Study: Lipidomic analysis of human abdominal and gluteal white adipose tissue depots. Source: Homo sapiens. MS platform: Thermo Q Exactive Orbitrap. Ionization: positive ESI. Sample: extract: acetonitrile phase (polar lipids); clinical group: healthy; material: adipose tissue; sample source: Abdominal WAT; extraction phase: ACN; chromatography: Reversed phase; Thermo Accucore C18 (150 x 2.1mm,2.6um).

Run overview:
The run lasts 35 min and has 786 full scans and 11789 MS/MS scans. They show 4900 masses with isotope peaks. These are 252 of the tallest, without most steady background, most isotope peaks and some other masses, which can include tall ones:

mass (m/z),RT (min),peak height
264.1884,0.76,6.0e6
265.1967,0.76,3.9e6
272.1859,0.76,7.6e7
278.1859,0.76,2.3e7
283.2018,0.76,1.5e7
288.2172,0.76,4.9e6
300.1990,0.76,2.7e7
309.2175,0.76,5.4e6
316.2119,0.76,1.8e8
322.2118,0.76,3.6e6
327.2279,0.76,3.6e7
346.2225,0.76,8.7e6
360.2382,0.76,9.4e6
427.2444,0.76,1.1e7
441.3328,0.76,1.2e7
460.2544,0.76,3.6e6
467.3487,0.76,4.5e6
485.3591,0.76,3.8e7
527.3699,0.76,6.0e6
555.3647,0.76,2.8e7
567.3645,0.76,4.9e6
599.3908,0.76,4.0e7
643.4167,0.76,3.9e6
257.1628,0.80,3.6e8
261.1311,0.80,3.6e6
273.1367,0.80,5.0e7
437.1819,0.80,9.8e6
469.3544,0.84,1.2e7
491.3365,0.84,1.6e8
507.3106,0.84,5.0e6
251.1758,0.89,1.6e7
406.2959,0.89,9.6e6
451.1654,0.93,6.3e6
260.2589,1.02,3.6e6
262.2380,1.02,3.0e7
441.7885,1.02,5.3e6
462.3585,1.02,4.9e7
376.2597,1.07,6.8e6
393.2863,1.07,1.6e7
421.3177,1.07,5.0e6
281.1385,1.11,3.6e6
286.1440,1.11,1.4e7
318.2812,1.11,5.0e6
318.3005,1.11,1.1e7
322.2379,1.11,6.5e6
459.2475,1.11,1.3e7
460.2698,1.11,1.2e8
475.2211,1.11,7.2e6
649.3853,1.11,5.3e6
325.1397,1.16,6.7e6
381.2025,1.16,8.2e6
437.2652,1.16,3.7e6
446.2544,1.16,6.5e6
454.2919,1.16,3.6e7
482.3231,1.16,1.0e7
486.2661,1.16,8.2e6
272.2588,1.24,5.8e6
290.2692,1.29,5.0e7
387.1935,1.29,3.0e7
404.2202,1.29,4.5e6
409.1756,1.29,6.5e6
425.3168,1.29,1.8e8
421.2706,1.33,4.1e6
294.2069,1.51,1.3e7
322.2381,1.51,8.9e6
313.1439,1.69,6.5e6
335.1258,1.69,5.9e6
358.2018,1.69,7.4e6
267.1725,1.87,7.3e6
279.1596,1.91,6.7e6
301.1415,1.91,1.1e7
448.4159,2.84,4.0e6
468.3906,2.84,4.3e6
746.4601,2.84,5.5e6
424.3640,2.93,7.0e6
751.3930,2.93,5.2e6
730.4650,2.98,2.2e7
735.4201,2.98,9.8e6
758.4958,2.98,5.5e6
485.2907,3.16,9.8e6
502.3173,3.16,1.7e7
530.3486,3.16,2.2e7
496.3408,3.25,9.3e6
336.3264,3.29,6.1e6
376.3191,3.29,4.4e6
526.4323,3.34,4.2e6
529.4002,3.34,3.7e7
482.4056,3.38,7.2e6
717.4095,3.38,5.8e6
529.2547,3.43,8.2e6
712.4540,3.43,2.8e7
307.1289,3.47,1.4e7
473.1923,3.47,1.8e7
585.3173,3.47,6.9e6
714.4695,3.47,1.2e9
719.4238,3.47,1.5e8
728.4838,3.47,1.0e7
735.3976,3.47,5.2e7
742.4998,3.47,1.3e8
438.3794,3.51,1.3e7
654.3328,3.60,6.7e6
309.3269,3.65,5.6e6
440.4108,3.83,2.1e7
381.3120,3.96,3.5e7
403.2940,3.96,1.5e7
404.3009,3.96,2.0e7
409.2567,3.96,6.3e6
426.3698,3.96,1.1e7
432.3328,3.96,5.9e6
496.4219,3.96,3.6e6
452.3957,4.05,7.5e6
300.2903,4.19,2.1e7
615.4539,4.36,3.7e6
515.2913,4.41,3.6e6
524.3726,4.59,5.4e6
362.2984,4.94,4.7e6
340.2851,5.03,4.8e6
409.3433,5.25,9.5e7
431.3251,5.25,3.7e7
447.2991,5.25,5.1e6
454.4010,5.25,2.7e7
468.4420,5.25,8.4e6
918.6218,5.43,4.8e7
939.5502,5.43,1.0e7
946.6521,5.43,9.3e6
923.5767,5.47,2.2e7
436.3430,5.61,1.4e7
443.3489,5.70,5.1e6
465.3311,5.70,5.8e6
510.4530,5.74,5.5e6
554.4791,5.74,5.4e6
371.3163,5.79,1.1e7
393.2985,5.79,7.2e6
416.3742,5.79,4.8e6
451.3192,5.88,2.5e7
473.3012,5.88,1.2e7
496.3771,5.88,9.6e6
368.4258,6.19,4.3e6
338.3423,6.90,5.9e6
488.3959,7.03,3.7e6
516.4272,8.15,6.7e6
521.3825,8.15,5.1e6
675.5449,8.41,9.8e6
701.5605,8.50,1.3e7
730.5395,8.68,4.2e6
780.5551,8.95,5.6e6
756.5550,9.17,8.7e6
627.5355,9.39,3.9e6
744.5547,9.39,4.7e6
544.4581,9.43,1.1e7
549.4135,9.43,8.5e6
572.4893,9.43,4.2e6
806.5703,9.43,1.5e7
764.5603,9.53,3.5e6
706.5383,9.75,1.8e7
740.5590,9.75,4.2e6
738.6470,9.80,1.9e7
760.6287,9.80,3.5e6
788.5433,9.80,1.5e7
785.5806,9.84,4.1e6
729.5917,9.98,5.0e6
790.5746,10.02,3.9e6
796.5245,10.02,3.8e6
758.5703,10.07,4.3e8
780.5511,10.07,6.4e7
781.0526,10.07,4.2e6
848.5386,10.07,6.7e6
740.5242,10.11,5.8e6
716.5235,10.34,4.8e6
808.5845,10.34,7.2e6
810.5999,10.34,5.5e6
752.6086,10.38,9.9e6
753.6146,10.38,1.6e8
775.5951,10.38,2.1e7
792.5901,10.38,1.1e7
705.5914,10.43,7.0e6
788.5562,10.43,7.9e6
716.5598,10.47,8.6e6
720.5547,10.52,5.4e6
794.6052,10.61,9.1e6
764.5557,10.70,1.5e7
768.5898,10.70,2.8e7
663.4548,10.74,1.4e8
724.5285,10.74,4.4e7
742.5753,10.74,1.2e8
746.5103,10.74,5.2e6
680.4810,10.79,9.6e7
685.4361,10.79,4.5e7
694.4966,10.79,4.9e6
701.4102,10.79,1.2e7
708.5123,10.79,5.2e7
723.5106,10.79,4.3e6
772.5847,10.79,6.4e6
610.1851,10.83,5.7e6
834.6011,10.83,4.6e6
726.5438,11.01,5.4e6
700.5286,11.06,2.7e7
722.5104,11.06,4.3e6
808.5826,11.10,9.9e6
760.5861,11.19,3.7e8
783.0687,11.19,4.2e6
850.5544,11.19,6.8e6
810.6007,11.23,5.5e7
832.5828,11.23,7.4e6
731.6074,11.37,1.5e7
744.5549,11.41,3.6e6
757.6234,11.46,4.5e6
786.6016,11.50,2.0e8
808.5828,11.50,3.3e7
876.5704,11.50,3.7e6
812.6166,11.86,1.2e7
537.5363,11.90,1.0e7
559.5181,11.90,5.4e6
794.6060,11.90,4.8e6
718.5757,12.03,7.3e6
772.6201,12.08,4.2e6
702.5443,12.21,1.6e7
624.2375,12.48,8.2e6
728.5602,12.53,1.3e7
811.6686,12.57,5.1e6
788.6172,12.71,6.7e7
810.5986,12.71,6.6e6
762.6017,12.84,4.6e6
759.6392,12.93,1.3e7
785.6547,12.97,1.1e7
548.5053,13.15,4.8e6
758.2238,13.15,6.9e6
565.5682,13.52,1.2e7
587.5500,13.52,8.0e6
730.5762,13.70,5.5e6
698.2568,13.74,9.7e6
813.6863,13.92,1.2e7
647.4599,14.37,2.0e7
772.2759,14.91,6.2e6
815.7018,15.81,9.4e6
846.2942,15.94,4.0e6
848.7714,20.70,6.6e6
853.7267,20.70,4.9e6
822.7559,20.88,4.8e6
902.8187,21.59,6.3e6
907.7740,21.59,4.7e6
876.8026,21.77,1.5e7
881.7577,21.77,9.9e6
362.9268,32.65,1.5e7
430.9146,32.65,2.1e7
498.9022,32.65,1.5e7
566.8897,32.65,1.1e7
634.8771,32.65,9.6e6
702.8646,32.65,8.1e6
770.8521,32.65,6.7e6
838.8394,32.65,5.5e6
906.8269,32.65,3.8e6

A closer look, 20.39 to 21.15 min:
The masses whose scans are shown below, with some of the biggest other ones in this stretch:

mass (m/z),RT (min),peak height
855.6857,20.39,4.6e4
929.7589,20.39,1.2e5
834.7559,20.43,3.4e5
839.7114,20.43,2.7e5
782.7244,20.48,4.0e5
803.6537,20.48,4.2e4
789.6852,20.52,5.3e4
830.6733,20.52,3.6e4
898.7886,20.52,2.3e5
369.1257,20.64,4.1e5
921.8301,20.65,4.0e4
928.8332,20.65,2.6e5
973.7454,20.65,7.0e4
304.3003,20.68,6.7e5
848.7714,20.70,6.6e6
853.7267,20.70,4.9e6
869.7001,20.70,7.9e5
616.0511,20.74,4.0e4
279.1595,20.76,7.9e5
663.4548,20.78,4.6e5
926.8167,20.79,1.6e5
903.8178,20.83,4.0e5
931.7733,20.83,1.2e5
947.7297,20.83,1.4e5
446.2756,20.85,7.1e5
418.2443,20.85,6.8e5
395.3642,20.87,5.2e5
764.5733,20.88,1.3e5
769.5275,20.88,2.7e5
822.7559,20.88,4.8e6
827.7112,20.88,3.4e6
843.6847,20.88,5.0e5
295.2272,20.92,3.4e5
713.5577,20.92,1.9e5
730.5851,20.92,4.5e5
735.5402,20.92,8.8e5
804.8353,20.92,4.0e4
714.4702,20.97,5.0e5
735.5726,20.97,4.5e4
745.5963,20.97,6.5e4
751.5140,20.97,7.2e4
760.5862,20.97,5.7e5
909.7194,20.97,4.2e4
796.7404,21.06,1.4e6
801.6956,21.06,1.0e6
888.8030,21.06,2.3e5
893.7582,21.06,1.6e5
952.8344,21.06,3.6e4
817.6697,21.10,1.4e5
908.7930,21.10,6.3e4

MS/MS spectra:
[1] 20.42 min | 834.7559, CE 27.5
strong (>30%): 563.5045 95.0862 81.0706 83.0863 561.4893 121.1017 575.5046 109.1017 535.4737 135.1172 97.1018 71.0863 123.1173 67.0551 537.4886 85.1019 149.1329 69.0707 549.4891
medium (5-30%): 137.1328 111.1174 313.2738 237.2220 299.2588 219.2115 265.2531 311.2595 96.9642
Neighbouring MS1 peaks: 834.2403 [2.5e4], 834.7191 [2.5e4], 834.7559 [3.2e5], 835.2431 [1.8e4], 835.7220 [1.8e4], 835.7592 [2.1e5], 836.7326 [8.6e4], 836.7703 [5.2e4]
[M+NH4]+ of TG 49:2, C52H96O6 (rule-based lipid annotation).
Peak assignments: 67.0551 C5H7+; 69.0707 C5H9+; 71.0863 C5H11+; 81.0706 C6H9+; 83.0863 C6H11+; 85.1019 C6H13+; 95.0862 C7H11+; 97.1018 C7H13+; 109.1017 C8H13+; 111.1174 C8H15+; 121.1017 C9H13+; 123.1173 C9H15+; 135.1172 C10H15+; 137.1328 C10H17+; 149.1329 C11H17+; 219.2115 C16H27+; 237.2220 C16H29O+; 265.2531 C18H33O+; 299.2588 C18H35O3+; 311.2595 C19H35O3+; 535.4737 C34H63O4+; 537.4886 C34H65O4+; 549.4891 C35H65O4+; 561.4893 C36H65O4+; 563.5045 C36H67O4+; 575.5046 C37H67O4+

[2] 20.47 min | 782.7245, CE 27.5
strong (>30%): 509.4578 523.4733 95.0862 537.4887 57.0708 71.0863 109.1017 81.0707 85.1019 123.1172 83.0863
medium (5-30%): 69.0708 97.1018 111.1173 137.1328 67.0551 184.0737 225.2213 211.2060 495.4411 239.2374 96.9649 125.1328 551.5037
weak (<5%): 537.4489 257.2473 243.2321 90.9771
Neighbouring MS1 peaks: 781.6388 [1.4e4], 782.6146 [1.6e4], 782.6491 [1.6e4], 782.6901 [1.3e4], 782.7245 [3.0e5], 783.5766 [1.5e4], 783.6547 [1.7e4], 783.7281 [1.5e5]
Level 3: TG 45:0 | C48H92O6 | [M+NH4]+. Sum composition; the individual chains are not resolved.
Peak assignments: 57.0708 C4H9+; 67.0551 C5H7+; 69.0708 C5H9+; 71.0863 C5H11+; 81.0707 C6H9+; 83.0863 C6H11+; 85.1019 C6H13+; 95.0862 C7H11+; 97.1018 C7H13+; 109.1017 C8H13+; 111.1173 C8H15+; 123.1172 C9H15+; 125.1328 C9H17+; 137.1328 C10H17+; 211.2060 C14H27O+; 239.2374 C16H31O+; 509.4578 C32H61O4+; 523.4733 C33H63O4+; 537.4887 C34H65O4+

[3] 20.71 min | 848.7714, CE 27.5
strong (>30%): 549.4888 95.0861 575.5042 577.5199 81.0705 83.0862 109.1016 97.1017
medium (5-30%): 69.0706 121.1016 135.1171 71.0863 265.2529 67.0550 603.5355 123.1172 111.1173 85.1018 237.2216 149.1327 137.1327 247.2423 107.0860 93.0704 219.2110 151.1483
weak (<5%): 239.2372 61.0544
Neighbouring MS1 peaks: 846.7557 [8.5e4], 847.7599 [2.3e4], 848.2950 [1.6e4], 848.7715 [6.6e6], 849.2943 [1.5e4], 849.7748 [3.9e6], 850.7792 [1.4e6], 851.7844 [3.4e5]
[M+NH4]+ of TG 50:2, C53H98O6 (rule-based lipid annotation).
Peak assignments: 67.0550 C5H7+; 69.0706 C5H9+; 71.0863 C5H11+; 81.0705 C6H9+; 83.0862 C6H11+; 85.1018 C6H13+; 93.0704 C7H9+; 95.0861 C7H11+; 97.1017 C7H13+; 107.0860 C8H11+; 109.1016 C8H13+; 111.1173 C8H15+; 121.1016 C9H13+; 123.1172 C9H15+; 135.1171 C10H15+; 137.1327 C10H17+; 149.1327 C11H17+; 151.1483 C11H19+; 219.2110 C16H27+; 237.2216 C16H29O+; 239.2372 C16H31O+; 247.2423 C18H31+; 265.2529 C18H33O+; 549.4888 C35H65O4+; 575.5042 C37H67O4+; 577.5199 C37H69O4+; 603.5355 C39H71O4+

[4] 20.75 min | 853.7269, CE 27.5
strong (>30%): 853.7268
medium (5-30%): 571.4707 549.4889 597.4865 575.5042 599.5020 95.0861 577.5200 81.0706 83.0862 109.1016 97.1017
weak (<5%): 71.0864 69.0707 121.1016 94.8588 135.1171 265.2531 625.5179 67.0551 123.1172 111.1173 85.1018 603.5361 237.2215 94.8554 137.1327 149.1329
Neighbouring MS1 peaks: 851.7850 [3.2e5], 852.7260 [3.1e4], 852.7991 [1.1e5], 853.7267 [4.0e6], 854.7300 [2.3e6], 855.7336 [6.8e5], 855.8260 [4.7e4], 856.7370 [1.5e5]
Elutes with scan 3, and the two masses fit one molecule, C53H98O6, as [M+NH4]+ there and [M+Na]+ here. The ion is then C53H98NaO6+.
Peak assignments: 67.0551 C5H7+; 69.0707 C5H9+; 71.0864 C5H11+; 81.0706 C6H9+; 83.0862 C6H11+; 85.1018 C6H13+; 95.0861 C7H11+; 97.1017 C7H13+; 109.1016 C8H13+; 111.1173 C8H15+; 121.1016 C9H13+; 123.1172 C9H15+; 135.1171 C10H15+; 137.1327 C10H17+; 149.1329 C11H17+; 237.2215 C16H29O+; 265.2531 C18H33O+; 571.4707 C35H64NaO4+; 597.4865 C37H66NaO4+; 599.5020 C37H68NaO4+; 625.5179 C39H70NaO4+; 853.7268 C53H98NaO6+ (precursor)

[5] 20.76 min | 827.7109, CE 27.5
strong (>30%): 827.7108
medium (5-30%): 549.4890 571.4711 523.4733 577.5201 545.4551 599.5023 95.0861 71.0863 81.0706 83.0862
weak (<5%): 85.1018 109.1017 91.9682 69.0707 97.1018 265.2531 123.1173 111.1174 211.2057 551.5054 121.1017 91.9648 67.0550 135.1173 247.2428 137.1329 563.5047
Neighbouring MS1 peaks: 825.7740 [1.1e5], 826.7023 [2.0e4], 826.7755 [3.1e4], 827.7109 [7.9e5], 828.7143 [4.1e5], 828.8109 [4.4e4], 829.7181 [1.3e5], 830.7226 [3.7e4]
Likely formula C51H96O6 ([M+Na]+, ion C51H96NaO6+). (p = 0.93). Likely class: Glycerolipids.
Peak assignments: 67.0550 C5H7+; 69.0707 C5H9+; 71.0863 C5H11+; 81.0706 C6H9+; 83.0862 C6H11+; 85.1018 C6H13+; 95.0861 C7H11+; 97.1018 C7H13+; 109.1017 C8H13+; 111.1174 C8H15+; 121.1017 C9H13+; 123.1173 C9H15+; 135.1173 C10H15+; 137.1329 C10H17+; 211.2057 C14H27O+; 247.2428 C18H31+; 265.2531 C18H33O+; 545.4551 C33H62NaO4+; 551.5054 C35H67O4+; 571.4711 C35H64NaO4+; 599.5023 C37H68NaO4+; 827.7108 C51H96NaO6+ (precursor)

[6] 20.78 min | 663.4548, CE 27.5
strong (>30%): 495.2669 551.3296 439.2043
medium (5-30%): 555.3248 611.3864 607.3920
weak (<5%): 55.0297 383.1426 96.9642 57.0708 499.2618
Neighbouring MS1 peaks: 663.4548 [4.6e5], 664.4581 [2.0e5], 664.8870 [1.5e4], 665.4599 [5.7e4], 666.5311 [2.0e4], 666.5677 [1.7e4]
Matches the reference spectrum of Tris(2,4-di-tert-butylphenyl)phosphate. Formula C42H63O4P, ion [M+H]+, structure CC(C)(C)c1ccc(OP(=O)(Oc2ccc(C(C)(C)C)cc2C(C)(C)C)Oc2ccc(C(C)(C)C)cc2C(C)(C)C)c(C(C)(C)C)c1.
Peak assignments: 383.1426 C22H24O4P+; 439.2043 C26H32O4P+; 495.2669 C30H40O4P+; 551.3296 C34H48O4P+; 607.3920 C38H56O4P+ loss of C4H8

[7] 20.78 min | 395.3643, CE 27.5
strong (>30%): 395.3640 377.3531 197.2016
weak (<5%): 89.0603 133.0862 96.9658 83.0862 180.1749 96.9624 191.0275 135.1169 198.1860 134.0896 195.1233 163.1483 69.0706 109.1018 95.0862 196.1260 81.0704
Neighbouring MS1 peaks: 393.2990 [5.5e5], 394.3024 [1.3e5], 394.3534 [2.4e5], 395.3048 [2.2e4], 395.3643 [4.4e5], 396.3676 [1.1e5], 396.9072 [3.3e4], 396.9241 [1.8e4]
Best ion formula, uncertain: C24H47N2O2+. (p = 0.78).
Peak assignments: 83.0862 C6H11+; 197.2016 C12H25N2+; 377.3531 C24H45N2O+ loss of H2O; 395.3640 C24H47N2O2+ (precursor)

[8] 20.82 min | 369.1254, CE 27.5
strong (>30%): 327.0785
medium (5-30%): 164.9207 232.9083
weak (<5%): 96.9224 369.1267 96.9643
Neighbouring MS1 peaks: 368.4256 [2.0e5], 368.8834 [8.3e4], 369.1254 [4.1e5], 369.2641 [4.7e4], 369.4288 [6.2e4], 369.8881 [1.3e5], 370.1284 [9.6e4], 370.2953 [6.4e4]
Likely formula C21H21O4P ([M+H]+, ion C21H22O4P+). (p = 0.97).
Candidates for C21H21O4P [M+H]+, with the chance of each: 24% 2-Isopropylphenyl diphenyl phosphate, CC(C)c1ccccc1OP(=O)(Oc1ccccc1)Oc1ccccc1; 7% diphenyl (4-propan-2-ylphenyl) phosphate, CC(C)c1ccc(OP(=O)(Oc2ccccc2)Oc2ccccc2)cc1; 69% other
Peak assignments: 327.0785 C18H16O4P+ loss of C3H6; 369.1267 C21H22O4P+ (precursor)

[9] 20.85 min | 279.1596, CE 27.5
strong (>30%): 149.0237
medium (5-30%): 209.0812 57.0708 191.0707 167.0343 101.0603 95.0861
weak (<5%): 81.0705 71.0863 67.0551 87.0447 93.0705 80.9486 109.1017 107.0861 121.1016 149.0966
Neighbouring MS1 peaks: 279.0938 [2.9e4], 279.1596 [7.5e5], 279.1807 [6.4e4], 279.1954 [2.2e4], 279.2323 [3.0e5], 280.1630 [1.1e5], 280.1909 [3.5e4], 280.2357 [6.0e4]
Likely formula C16H22O4 ([M+H]+, ion C16H23O4+). (p = 0.97). Likely class: Benzene and substituted derivatives.
Candidates for C16H22O4 [M+H]+, with the chance of each: 6% 2-O-pentan-2-yl 1-O-propyl benzene-1,2-dicarboxylate, CCCOC(=O)c1ccccc1C(=O)OC(C)CCC; 4% Dibutyl phthalate, CCCCOC(=O)c1ccccc1C(=O)OCCCC; 3% Diisobutyl phthalate, CC(C)COC(=O)c1ccccc1C(=O)OCC(C)C; 87% other
Peak assignments: 57.0708 C4H9+; 71.0863 C5H11+; 81.0705 C6H9+; 95.0861 C7H11+; 101.0603 C5H9O2+; 149.0237 C8H5O3+; 167.0343 C8H7O4+; 191.0707 C11H11O3+ loss of C5H12O; 209.0812 C11H13O4+ loss of C5H10

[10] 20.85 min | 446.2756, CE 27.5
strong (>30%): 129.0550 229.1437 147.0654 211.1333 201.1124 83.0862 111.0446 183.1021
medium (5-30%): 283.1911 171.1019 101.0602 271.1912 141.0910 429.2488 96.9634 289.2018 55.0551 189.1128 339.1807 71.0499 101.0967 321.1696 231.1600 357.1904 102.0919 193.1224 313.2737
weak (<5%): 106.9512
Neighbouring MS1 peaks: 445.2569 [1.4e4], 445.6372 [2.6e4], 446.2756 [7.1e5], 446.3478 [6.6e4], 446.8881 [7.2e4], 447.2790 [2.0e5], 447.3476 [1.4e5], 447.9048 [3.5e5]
Ion formula C22H40NO8+; adduct and structure open. (p = 0.92).
Peak assignments: 55.0551 C4H7+; 71.0499 C4H7O+; 83.0862 C6H11+; 101.0602 C5H9O2+; 101.0967 C6H13O+; 111.0446 C6H7O2+; 129.0550 C6H9O3+; 141.0910 C8H13O2+; 147.0654 C6H11O4+; 171.1019 C9H15O3+; 183.1021 C10H15O3+; 189.1128 C9H17O4+; 193.1224 C12H17O2+; 201.1124 C10H17O4+; 211.1333 C12H19O3+; 229.1437 C12H21O4+; 231.1600 C12H23O4+; 271.1912 C15H27O4+; 283.1911 C16H27O4+; 289.2018 C15H29O5+; 429.2488 C22H37O8+ loss of NH3

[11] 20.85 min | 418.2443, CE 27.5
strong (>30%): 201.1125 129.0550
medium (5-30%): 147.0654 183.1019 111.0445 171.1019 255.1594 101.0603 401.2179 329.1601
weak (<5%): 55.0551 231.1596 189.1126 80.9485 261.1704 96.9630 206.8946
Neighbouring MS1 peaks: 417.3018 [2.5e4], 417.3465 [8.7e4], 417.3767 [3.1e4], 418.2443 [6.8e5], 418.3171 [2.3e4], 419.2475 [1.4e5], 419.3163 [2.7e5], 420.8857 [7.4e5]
Ion formula C20H36NO8+; adduct and structure open. (p = 1.00).
Peak assignments: 55.0551 C4H7+; 101.0603 C5H9O2+; 111.0445 C6H7O2+; 129.0550 C6H9O3+; 147.0654 C6H11O4+; 171.1019 C9H15O3+; 183.1019 C10H15O3+; 189.1126 C9H17O4+; 201.1125 C10H17O4+; 231.1596 C12H23O4+; 255.1594 C14H23O4+; 329.1601 C16H25O7+ loss of C4H11NO; 401.2179 C20H33O8+ loss of NH3

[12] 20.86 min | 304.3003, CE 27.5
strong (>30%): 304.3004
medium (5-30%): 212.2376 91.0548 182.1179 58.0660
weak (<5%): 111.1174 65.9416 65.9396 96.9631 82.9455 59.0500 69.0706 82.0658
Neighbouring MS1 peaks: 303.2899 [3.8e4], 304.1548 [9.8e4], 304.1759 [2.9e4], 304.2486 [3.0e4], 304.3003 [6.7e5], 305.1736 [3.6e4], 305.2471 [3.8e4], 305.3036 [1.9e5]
[M]+ of C21H38N: Benzododecinium, CCCCCCCCCCCC[N+](C)(C)Cc1ccccc1, or an isomer much like it. (p = 0.99). Likely class: Benzene and substituted derivatives.
Peak assignments: 58.0660 C3H8N+; 91.0548 C7H7+; 111.1174 C8H15+; 212.2376 C14H30N+ loss of C7H8; 304.3004 C21H38N+ (precursor)

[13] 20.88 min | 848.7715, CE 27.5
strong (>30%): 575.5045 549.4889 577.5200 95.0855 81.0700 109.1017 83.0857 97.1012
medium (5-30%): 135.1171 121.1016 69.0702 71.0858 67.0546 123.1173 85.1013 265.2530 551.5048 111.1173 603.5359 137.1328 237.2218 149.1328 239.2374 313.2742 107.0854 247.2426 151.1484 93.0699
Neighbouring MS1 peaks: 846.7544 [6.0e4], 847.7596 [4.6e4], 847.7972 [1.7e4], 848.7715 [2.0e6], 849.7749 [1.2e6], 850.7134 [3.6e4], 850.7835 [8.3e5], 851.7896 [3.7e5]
Level 3: TG 50:2 | C53H98O6 | [M+NH4]+.
Peak assignments: 67.0546 C5H7+; 69.0702 C5H9+; 71.0858 C5H11+; 81.0700 C6H9+; 83.0857 C6H11+; 85.1013 C6H13+; 93.0699 C7H9+; 95.0855 C7H11+; 97.1012 C7H13+; 107.0854 C8H11+; 109.1017 C8H13+; 111.1173 C8H15+; 121.1016 C9H13+; 123.1173 C9H15+; 135.1171 C10H15+; 137.1328 C10H17+; 149.1328 C11H17+; 151.1484 C11H19+; 237.2218 C16H29O+; 239.2374 C16H31O+; 247.2426 C18H31+; 265.2530 C18H33O+; 313.2742 C19H37O3+; 549.4889 C35H65O4+; 551.5048 C35H67O4+; 575.5045 C37H67O4+; 577.5200 C37H69O4+; 603.5359 C39H71O4+

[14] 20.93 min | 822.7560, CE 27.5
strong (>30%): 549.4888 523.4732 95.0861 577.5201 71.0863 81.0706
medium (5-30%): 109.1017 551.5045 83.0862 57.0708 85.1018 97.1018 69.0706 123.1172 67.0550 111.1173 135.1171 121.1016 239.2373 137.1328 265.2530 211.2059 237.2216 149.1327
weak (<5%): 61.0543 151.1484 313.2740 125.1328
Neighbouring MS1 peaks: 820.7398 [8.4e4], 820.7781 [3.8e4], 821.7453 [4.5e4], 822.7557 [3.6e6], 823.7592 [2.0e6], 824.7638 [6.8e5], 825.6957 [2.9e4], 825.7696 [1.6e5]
Appears at about the same time as scan 5, and together they fit one molecule, C51H96O6, as [M+Na]+ there and [M+NH4]+ here. Lipid: TG 48:1 (C51H96O6, [M+NH4]+).
Peak assignments: 57.0708 C4H9+; 67.0550 C5H7+; 69.0706 C5H9+; 71.0863 C5H11+; 81.0706 C6H9+; 83.0862 C6H11+; 85.1018 C6H13+; 95.0861 C7H11+; 97.1018 C7H13+; 109.1017 C8H13+; 111.1173 C8H15+; 121.1016 C9H13+; 123.1172 C9H15+; 135.1171 C10H15+; 137.1328 C10H17+; 149.1327 C11H17+; 211.2059 C14H27O+; 237.2216 C16H29O+; 239.2373 C16H31O+; 265.2530 C18H33O+; 523.4732 C33H63O4+; 549.4888 C35H65O4+; 551.5045 C35H67O4+; 577.5201 C37H69O4+

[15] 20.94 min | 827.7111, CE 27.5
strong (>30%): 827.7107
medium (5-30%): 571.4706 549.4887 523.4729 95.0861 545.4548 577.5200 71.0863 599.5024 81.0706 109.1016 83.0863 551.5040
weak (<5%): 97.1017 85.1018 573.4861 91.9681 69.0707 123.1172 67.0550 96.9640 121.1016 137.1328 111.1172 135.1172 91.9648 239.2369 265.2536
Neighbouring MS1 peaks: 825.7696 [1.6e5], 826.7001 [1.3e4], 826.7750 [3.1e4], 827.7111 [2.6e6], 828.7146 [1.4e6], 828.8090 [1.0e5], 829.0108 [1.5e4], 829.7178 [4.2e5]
Comes out with scan 14, and the two masses fit one molecule, C51H96O6, as [M+NH4]+ there and [M+Na]+ here. So this ion is probably C51H96NaO6+.
Peak assignments: 67.0550 C5H7+; 69.0707 C5H9+; 71.0863 C5H11+; 81.0706 C6H9+; 83.0863 C6H11+; 85.1018 C6H13+; 95.0861 C7H11+; 97.1017 C7H13+; 109.1016 C8H13+; 111.1172 C8H15+; 121.1016 C9H13+; 123.1172 C9H15+; 135.1172 C10H15+; 137.1328 C10H17+; 265.2536 C18H33O+; 545.4548 C33H62NaO4+; 551.5040 C33H68NaO4+; 571.4706 C35H64NaO4+; 573.4861 C35H66NaO4+; 599.5024 C37H68NaO4+; 827.7107 C51H96NaO6+ (precursor)

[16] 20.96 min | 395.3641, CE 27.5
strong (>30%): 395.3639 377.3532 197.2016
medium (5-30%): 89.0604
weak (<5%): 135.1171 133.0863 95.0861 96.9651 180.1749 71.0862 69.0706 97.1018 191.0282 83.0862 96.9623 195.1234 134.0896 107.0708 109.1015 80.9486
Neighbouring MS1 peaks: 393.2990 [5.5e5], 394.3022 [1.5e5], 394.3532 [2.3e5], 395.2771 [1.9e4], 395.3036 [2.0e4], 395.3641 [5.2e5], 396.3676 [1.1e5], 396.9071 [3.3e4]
Best ion formula, uncertain: C24H47N2O2+. (p = 0.78).
Peak assignments: 135.1171 C10H15+; 197.2016 C12H25N2+; 377.3532 C24H45N2O+ loss of H2O; 395.3639 C24H47N2O2+ (precursor)

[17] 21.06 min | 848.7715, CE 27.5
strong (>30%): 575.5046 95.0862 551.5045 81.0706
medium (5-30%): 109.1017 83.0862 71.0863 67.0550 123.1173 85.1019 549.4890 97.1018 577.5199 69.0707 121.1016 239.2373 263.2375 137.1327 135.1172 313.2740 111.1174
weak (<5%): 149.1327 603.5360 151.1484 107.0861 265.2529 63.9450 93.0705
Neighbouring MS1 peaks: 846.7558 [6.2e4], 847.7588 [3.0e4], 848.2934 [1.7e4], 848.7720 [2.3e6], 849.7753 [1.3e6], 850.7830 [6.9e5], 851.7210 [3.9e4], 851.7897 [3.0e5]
[M+NH4]+ of TG 50:2, C53H98O6 (rule-based lipid annotation).
Peak assignments: 67.0550 C5H7+; 69.0707 C5H9+; 71.0863 C5H11+; 81.0706 C6H9+; 83.0862 C6H11+; 85.1019 C6H13+; 95.0862 C7H11+; 97.1018 C7H13+; 107.0861 C8H11+; 109.1017 C8H13+; 111.1174 C8H15+; 121.1016 C9H13+; 123.1173 C9H15+; 135.1172 C10H15+; 137.1327 C10H17+; 149.1327 C11H17+; 151.1484 C11H19+; 239.2373 C16H31O+; 263.2375 C18H31O+; 265.2529 C18H33O+; 549.4890 C35H65O4+; 551.5045 C35H67O4+; 575.5046 C37H67O4+; 577.5199 C37H69O4+; 603.5360 C39H71O4+

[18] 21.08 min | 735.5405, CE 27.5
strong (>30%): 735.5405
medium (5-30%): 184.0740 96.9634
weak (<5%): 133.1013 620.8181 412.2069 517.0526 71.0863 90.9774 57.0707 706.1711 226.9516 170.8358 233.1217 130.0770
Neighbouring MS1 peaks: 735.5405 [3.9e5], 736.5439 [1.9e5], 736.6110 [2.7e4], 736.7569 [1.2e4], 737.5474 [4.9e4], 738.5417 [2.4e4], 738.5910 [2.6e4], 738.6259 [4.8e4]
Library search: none. No formula scored well. Small ions: 133.1013 C10H13+, 71.0863 C5H11+.

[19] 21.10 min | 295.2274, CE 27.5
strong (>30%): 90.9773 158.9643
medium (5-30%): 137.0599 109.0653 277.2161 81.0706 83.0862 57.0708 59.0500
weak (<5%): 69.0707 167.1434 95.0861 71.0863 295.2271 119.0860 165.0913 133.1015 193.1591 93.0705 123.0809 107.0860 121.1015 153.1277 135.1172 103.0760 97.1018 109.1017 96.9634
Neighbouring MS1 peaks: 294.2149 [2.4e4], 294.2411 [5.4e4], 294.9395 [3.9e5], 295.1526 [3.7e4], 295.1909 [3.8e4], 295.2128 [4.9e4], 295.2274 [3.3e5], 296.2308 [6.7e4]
Likely formula C18H30O3 ([M+H]+, ion C18H31O3+). Much of the strong signal is not assigned to this ion. The spectrum may be mixed.

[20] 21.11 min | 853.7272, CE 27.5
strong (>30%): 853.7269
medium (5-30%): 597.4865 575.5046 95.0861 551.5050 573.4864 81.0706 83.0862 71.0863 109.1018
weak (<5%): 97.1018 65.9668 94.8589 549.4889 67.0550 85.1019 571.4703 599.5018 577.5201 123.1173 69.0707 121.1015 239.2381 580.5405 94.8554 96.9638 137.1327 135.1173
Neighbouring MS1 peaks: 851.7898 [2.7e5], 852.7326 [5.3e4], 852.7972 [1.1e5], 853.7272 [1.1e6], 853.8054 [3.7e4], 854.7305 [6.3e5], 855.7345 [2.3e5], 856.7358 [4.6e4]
This mass peaks at the same time as that of scan 3, and together they fit one molecule, C53H98O6, as [M+NH4]+ there and [M+Na]+ here. That would make the ion C53H98NaO6+.
Peak assignments: 67.0550 C5H7+; 69.0707 C5H9+; 71.0863 C5H11+; 81.0706 C6H9+; 83.0862 C6H11+; 85.1019 C6H13+; 95.0861 C7H11+; 97.1018 C7H13+; 109.1018 C8H13+; 121.1015 C9H13+; 123.1173 C9H15+; 135.1173 C10H15+; 137.1327 C10H17+; 239.2381 C16H31O+; 573.4864 C35H66NaO4+; 597.4865 C37H66NaO4+; 599.5018 C37H68NaO4+; 853.7269 C53H98NaO6+ (precursor)

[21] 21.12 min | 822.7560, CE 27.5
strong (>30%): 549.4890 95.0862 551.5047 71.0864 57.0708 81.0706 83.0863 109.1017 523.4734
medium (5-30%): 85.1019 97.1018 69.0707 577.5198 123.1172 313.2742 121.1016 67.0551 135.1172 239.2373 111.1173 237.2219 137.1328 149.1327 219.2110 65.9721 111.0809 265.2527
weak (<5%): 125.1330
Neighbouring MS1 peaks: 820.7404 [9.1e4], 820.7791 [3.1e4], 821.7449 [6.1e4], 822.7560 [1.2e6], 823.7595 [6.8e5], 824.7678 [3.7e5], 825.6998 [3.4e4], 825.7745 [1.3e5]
This mass peaks at the same time as that of scan 5, and together they fit one molecule, C51H96O6, as [M+Na]+ there and [M+NH4]+ here. triacylglycerol; TG 48:1; C51H96O6; [M+NH4]+. Only the total of carbons and double bonds is known.
Peak assignments: 57.0708 C4H9+; 67.0551 C5H7+; 69.0707 C5H9+; 71.0864 C5H11+; 81.0706 C6H9+; 83.0863 C6H11+; 85.1019 C6H13+; 95.0862 C7H11+; 97.1018 C7H13+; 109.1017 C8H13+; 111.0809 C7H11O+; 111.1173 C8H15+; 121.1016 C9H13+; 123.1172 C9H15+; 125.1330 C9H17+; 135.1172 C10H15+; 137.1328 C10H17+; 149.1327 C11H17+; 219.2110 C16H27+; 237.2219 C16H29O+; 239.2373 C16H31O+; 313.2742 C19H37O3+; 523.4734 C33H63O4+; 549.4890 C35H65O4+; 551.5047 C35H67O4+; 577.5198 C37H69O4+

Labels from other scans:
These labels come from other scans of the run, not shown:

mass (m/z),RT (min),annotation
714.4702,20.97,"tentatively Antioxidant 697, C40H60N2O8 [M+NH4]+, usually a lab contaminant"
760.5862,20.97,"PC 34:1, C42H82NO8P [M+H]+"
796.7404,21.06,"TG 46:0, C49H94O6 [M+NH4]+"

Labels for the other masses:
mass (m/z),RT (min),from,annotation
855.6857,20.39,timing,probably [M+K]+ of the molecule that gives 834.7559 (TG 49:2)
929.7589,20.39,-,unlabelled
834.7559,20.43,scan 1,"TG 49:2, C52H96O6 [M+NH4]+"
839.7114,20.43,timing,probably [M+Na]+ of the molecule that gives 834.7559 (TG 49:2)
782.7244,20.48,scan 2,"TG 45:0, C48H92O6 [M+NH4]+"
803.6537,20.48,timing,probably [M+K]+ of the molecule that gives 782.7244 (TG 45:0)
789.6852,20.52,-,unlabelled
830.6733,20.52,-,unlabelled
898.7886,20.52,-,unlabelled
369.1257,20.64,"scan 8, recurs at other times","probably C21H21O4P [M+H]+ (perhaps background, or a peak's tail)"
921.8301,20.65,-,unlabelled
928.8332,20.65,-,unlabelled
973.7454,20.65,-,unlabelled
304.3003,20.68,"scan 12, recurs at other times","Benzododecinium or an isomer, C21H38N [M]+, usually a lab contaminant (perhaps background, or a peak's tail)"
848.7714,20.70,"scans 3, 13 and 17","TG 50:2, C53H98O6 [M+NH4]+"
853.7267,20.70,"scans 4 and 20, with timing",probably [M+Na]+ of the molecule that gives 848.7714 (TG 50:2)
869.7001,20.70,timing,probably [M+K]+ of the molecule that gives 848.7714 (TG 50:2)
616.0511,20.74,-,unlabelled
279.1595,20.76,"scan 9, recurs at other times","probably C16H22O4 [M+H]+ (perhaps background, or a peak's tail)"
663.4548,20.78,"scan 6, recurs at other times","putatively Tris(2,4-di-tert-butylphenyl)phosphate, C42H63O4P [M+H]+, usually a lab contaminant (perhaps background, or a peak's tail)"
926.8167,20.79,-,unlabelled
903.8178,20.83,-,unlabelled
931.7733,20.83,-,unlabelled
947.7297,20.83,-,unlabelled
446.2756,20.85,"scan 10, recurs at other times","C22H40NO8+ (perhaps background, or a peak's tail)"
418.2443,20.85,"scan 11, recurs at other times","C20H36NO8+ (perhaps background, or a peak's tail)"
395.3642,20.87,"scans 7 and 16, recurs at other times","tentatively C24H47N2O2+ (perhaps background, or a peak's tail)"
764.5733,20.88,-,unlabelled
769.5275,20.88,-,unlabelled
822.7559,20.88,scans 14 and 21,"TG 48:1, C51H96O6 [M+NH4]+"
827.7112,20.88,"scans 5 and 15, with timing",probably [M+Na]+ of the molecule that gives 822.7559 (TG 48:1)
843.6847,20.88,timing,probably [M+K]+ of the molecule that gives 822.7559 (TG 48:1)
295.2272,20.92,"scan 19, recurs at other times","probably C18H30O3 [M+H]+ (the spectrum may be mixed) (perhaps background, or a peak's tail)"
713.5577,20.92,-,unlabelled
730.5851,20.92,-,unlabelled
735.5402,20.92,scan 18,unlabelled
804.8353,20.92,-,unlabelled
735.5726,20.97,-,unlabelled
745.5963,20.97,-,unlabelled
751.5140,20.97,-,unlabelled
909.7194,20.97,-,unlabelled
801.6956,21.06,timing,probably [M+Na]+ of the molecule that gives 796.7404 (TG 46:0)
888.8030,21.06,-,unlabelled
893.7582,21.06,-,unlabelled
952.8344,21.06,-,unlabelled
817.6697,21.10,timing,probably [M+K]+ of the molecule that gives 796.7404 (TG 46:0)
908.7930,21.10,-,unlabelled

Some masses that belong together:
- At 20.43 min, 3 masses probably come from one molecule, TG 49:2 (C52H96O6): 834.7559 [M+NH4]+, 839.7114 [M+Na]+ and 855.6857 [M+K]+.
- At 20.48 min, 2 masses probably come from one molecule, TG 45:0 (C48H92O6): 782.7244 [M+NH4]+ and 803.6537 [M+K]+.
- At 20.70 min, 3 masses probably come from one molecule, TG 50:2 (C53H98O6): 848.7714 [M+NH4]+, 853.7267 [M+Na]+ and 869.7001 [M+K]+.
- At 20.88 min, 3 masses probably come from one molecule, TG 48:1 (C51H96O6): 822.7559 [M+NH4]+, 827.7112 [M+Na]+ and 843.6847 [M+K]+.
- At 21.06 min, 3 masses probably come from one molecule, TG 46:0 (C49H94O6): 796.7404 [M+NH4]+, 801.6956 [M+Na]+ and 817.6697 [M+K]+.